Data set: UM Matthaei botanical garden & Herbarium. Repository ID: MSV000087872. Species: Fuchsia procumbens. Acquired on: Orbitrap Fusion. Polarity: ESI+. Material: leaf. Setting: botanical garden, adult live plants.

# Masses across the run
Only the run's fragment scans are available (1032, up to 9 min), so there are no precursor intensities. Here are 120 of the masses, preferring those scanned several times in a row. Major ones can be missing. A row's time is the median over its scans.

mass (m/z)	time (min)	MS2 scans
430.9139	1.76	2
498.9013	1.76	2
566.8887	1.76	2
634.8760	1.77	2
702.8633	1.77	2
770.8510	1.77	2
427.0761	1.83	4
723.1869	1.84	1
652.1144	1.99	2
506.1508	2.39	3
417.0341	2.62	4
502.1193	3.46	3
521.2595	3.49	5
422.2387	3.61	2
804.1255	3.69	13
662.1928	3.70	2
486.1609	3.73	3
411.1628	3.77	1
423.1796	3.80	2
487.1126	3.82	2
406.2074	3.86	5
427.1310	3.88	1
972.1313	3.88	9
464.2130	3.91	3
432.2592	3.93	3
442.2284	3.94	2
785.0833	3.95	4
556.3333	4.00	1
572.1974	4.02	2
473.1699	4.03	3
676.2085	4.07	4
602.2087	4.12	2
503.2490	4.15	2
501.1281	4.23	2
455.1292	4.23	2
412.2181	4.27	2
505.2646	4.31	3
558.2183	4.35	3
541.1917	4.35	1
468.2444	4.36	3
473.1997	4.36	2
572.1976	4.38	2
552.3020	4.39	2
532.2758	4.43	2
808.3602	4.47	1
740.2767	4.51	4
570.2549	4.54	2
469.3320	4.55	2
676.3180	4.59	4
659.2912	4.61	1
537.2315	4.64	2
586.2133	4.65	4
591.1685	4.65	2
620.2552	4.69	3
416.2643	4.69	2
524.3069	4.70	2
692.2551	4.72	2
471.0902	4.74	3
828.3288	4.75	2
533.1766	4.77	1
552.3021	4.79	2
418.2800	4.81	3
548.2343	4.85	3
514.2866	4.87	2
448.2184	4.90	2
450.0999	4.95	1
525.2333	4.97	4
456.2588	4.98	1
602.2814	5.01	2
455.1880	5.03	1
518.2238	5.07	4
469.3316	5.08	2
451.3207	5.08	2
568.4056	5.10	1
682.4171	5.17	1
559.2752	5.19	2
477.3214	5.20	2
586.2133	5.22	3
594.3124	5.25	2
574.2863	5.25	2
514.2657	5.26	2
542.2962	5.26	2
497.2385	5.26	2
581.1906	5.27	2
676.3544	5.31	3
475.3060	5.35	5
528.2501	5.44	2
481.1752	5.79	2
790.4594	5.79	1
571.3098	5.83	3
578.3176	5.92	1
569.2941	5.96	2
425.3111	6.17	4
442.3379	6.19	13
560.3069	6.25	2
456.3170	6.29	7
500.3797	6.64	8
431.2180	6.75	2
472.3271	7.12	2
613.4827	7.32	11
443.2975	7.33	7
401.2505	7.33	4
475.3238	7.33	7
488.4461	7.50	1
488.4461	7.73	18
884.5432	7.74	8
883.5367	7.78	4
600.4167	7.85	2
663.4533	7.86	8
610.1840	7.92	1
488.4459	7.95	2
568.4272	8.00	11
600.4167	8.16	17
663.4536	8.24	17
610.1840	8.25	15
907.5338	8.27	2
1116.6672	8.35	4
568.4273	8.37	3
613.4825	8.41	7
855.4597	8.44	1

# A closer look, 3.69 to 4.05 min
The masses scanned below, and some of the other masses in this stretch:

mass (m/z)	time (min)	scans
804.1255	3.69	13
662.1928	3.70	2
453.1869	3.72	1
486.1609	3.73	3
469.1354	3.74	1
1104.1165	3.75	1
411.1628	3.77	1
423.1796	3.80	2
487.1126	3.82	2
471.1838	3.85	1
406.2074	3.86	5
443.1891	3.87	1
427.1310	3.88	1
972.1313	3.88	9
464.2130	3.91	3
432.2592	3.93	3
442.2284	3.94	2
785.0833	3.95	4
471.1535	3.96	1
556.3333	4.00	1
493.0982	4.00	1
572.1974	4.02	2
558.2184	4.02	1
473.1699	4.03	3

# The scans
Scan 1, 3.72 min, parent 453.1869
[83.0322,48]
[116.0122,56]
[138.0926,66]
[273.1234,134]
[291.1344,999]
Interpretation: Ion formula probably C21H29N2O9+. Another ion of the same compound would help confirm this.
Annotated peaks: 273.1234 C15H17N2O3+; 291.1344 C15H19N2O4+

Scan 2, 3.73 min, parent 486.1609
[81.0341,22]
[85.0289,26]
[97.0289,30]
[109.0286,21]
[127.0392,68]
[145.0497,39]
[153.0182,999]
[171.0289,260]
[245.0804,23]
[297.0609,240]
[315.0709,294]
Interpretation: Likely formula C21H24O12 ([M+NH4]+, ion C21H28NO12+).
Annotated peaks: 127.0392 C6H7O3+; 153.0182 C7H5O4+; 171.0289 C7H7O5+; 297.0609 C13H13O8+; 315.0709 C13H15O9+

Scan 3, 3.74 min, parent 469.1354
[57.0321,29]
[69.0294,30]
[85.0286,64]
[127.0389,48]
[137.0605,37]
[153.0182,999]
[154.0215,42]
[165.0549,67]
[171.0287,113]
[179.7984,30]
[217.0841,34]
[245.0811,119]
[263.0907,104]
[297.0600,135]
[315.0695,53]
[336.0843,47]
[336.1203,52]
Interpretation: Comes out with scan 2, and together they fit one molecule, C21H24O12, as [M+NH4]+ there and [M+H]+ here. That would make the ion C21H25O12+.
Annotated peaks: 85.0286 C4H5O2+; 127.0389 C6H7O3+; 153.0182 C7H5O4+; 165.0549 C9H9O3+; 171.0287 C7H7O5+; 245.0811 C14H13O4+; 263.0907 C14H15O5+; 297.0600 C13H13O8+

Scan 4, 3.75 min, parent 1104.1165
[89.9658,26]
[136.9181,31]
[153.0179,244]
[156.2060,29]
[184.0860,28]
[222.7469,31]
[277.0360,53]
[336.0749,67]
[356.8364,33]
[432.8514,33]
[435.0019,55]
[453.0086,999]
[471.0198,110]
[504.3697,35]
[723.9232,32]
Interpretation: Tentatively O=C(OC1C(OC(=O)c2cc(O)c(O)c(O)c2Oc2cc3c(=O)oc4c(O)c(O)cc5c(=O)oc(c2O)c3c45)C(O)OC2COC(=O)c3cc(O)c(O)c(O)c3-c3c(cc(O)c(O)c3O)C(=O)OC21)c1cc(O)c(O)c(O)c1 or a related isomer (C48H30O30, [M+NH4]+). Likely class: Tannins.
Annotated peaks: 153.0179 C7H5O4+; 471.0198 C21H11O13+

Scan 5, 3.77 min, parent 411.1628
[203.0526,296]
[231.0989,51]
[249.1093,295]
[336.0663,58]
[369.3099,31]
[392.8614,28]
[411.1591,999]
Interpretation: Ranked ion formulas (unconfirmed): C18H28NaO9+ 0.41. Mass differences fit C6H10O5 to 249.1093, C6H12O6 to 231.0989.

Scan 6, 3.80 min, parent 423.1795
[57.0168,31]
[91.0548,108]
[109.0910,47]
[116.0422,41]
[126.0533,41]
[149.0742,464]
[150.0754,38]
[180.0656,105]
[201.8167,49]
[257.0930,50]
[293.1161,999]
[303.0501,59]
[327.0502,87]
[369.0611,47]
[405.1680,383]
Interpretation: Likely formula C17H30N2O8S ([M+H]+, ion C17H31N2O8S+).
Ranked candidates for C17H30N2O8S [M+H]+: CC(C)(CO)C(O)C(=O)NCCC(=O)NCCSC(=O)CC(O)CCC(=O)O (11%); CC(O)(CC(=O)O)CC(=O)SCCNC(=O)CCNC(=O)C(O)C(C)(C)CO (in silico) (5%); not listed (84%)
Annotated peaks: 91.0548 C7H7+; 149.0742 C5H13N2OS+; 180.0656 C9H10NO3+; 293.1161 C11H21N2O5S+

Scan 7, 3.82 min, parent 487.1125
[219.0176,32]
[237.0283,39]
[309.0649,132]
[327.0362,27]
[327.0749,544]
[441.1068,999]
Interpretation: Reads as metal adduct ion.

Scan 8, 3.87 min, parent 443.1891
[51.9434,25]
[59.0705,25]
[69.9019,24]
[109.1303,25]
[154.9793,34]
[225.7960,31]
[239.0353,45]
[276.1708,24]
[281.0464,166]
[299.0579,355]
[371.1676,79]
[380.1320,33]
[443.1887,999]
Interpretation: The ion is C19H32NaO10+. A better scan would help confirm this.

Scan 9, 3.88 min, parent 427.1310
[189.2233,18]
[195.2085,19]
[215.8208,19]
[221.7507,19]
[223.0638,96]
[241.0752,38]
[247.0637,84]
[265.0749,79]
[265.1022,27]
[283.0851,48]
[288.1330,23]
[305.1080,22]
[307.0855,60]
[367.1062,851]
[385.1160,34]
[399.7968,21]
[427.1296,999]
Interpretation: Reads as metal adduct ion.

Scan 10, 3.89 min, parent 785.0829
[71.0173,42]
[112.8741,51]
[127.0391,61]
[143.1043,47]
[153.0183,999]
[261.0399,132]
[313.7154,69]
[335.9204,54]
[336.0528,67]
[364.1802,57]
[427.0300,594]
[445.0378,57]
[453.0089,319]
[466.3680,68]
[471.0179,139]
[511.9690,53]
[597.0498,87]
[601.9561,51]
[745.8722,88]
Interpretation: Tentatively O=C(OC1C(O)OC(CO)C(O)C1OC(=O)c1cc(O)c(O)c(O)c1Oc1cc2c(=O)oc3c(O)c(O)cc4c(=O)oc(c1O)c2c34)c1cc(O)c(O)c(O)c1 or a related isomer (C34H24O22, [M+H]+).
Annotated peaks: 127.0391 C6H7O3+; 153.0183 C7H5O4+; 261.0399 C13H9O6+; 427.0300 C20H11O11+

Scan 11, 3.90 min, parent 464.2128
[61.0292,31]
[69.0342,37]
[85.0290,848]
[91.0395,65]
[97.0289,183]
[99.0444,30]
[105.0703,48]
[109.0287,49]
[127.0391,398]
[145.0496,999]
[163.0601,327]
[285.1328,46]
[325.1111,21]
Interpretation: Likely formula C20H30O11 ([M+NH4]+, ion C20H34NO11+). Likely class: Organooxygen compounds.
Ranked candidates for C20H30O11 [M+NH4]+: OCC1OC(OCC2OC(OCCc3ccccc3)C(O)C(O)C2O)C(O)C(O)C1O (13%); Phenethyl sophoroside, OCC1OC(OC2C(OCCc3ccccc3)OC(CO)C(O)C2O)C(O)C(O)C1O (7%); not listed (80%)
Annotated peaks: 85.0290 C4H5O2+; 91.0395 C3H7O3+; 97.0289 C5H5O2+; 105.0703 C8H9+; 109.0287 C6H5O2+; 127.0391 C6H7O3+; 145.0496 C6H9O4+; 163.0601 C6H11O5+; 285.1328 C14H21O6+

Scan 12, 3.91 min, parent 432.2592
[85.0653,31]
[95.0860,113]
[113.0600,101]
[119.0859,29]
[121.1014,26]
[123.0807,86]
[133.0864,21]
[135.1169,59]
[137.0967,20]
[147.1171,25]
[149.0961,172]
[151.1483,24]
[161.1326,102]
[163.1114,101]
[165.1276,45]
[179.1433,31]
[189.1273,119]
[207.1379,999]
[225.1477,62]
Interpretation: Likely formula C21H34O8 ([M+NH4]+, ion C21H38NO8+).
Annotated peaks: 95.0860 C7H11+; 113.0600 C6H9O2+; 123.0807 C8H11O+; 135.1169 C10H15+; 149.0961 C10H13O+; 161.1326 C12H17+; 163.1114 C11H15O+; 165.1276 C11H17O+; 189.1273 C13H17O+; 207.1379 C13H19O2+

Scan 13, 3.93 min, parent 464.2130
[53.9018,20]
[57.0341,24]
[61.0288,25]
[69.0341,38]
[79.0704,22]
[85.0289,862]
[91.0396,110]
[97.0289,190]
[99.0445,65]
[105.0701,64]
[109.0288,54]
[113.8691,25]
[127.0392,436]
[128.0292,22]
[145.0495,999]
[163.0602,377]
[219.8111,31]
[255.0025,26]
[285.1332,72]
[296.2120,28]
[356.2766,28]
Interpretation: Likely formula C20H30O11 ([M+NH4]+, ion C20H34NO11+). Likely class: Organooxygen compounds.
Ranked candidates for C20H30O11 [M+NH4]+: OCC1OC(OCC2OC(OCCc3ccccc3)C(O)C(O)C2O)C(O)C(O)C1O (13%); Phenethyl sophoroside, OCC1OC(OC2C(OCCc3ccccc3)OC(CO)C(O)C2O)C(O)C(O)C1O (7%); not listed (80%)
Annotated peaks: 85.0289 C4H5O2+; 91.0396 C3H7O3+; 97.0289 C5H5O2+; 99.0445 C5H7O2+; 105.0701 C8H9+; 109.0288 C6H5O2+; 127.0392 C6H7O3+; 145.0495 C6H9O4+; 163.0602 C6H11O5+; 285.1332 C14H21O6+

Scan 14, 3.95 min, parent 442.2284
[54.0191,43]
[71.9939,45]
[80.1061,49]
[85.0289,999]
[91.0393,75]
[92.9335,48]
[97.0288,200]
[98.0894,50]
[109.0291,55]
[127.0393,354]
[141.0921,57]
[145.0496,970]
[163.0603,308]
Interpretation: Likely formula C18H32O11 ([M+NH4]+, ion C18H36NO11+). Likely class: Fatty Acyls.
Annotated peaks: 85.0289 C4H5O2+; 91.0393 C3H7O3+; 97.0288 C5H5O2+; 109.0291 C6H5O2+; 127.0393 C6H7O3+; 141.0921 C8H13O2+; 145.0496 C6H9O4+; 163.0603 C6H11O5+

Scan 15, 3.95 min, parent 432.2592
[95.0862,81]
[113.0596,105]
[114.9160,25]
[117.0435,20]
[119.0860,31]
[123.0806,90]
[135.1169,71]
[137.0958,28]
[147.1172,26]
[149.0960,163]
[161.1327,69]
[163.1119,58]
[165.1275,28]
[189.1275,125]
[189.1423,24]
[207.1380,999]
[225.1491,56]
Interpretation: Likely formula C21H34O8 ([M+NH4]+, ion C21H38NO8+).
Annotated peaks: 95.0862 C7H11+; 113.0596 C6H9O2+; 123.0806 C8H11O+; 135.1169 C10H15+; 149.0960 C10H13O+; 161.1327 C12H17+; 163.1119 C11H15O+; 189.1275 C13H17O+; 207.1380 C13H19O2+; 225.1491 C13H21O3+

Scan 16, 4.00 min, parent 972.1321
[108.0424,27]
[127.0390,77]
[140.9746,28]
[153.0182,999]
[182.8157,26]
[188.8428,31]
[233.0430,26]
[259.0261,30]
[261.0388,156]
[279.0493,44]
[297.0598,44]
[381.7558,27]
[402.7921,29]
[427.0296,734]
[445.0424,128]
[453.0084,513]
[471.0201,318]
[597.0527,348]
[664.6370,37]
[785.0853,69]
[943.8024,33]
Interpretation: The ion is C41H34NO27+. Likely class: Tannins.
Annotated peaks: 127.0390 C6H7O3+; 153.0182 C7H5O4+; 261.0388 C13H9O6+; 279.0493 C13H11O7+; 297.0598 C13H13O8+; 427.0296 C20H11O11+; 471.0201 C21H11O13+; 597.0527 C27H17O16+; 785.0853 C34H25O22+

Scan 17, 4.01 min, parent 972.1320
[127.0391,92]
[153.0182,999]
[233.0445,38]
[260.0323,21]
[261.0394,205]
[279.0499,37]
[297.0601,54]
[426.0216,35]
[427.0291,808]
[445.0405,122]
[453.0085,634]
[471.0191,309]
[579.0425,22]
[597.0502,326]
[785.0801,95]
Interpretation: The ion is C41H34NO27+. Likely class: Tannins.
Annotated peaks: 127.0391 C6H7O3+; 153.0182 C7H5O4+; 261.0394 C13H9O6+; 297.0601 C13H13O8+; 427.0291 C20H11O11+; 445.0405 C20H13O12+; 471.0191 C21H11O13+; 597.0502 C27H17O16+

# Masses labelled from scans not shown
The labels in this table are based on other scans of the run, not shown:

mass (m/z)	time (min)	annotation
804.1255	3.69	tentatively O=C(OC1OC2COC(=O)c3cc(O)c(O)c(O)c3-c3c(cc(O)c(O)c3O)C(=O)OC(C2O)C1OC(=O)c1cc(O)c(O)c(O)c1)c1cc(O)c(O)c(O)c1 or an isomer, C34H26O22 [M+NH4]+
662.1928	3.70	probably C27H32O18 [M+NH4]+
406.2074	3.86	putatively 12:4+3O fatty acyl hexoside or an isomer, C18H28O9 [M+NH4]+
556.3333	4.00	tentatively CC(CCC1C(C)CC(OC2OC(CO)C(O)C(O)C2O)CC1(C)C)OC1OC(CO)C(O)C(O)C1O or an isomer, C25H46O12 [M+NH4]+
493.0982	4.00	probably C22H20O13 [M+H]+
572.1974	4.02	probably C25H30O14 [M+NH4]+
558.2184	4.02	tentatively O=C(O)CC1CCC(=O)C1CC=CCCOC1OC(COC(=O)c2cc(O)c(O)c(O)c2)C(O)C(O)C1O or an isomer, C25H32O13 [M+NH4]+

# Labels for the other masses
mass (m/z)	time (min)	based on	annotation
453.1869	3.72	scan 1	tentatively C21H29N2O9+
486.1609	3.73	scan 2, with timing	probably [M+NH4]+ of the molecule that gives 469.1354 (C21H24O12)
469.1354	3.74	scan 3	probably C21H24O12 [M+H]+
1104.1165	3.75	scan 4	tentatively O=C(OC1C(OC(=O)c2cc(O)c(O)c(O)c2Oc2cc3c(=O)oc4c(O)c(O)cc5c(=O)oc(c2O)c3c45)C(O)OC2COC(=O)c3cc(O)c(O)c(O)c3-c3c(cc(O)c(O)c3O)C(=O)OC21)c1cc(O)c(O)c(O)c1 or an isomer, C48H30O30 [M+NH4]+
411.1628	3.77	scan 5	no label
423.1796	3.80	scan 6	probably C17H30N2O8S [M+H]+
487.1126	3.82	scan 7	probably a metal adduct ion
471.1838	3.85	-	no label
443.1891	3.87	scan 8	probably C19H32NaO10+
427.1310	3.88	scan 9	probably a metal adduct ion
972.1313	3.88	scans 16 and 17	C41H34NO27+
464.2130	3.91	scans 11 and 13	probably C20H30O11 [M+NH4]+
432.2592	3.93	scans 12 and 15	probably C21H34O8 [M+NH4]+
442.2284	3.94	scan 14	probably C18H32O11 [M+NH4]+
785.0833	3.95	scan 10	tentatively O=C(OC1C(O)OC(CO)C(O)C1OC(=O)c1cc(O)c(O)c(O)c1Oc1cc2c(=O)oc3c(O)c(O)cc4c(=O)oc(c1O)c2c34)c1cc(O)c(O)c(O)c1 or an isomer, C34H24O22 [M+H]+
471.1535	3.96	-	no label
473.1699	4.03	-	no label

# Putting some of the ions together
- At 3.74 min, 2 masses probably come from one molecule, C21H24O12: 469.1354 [M+H]+ and 486.1609 [M+NH4]+.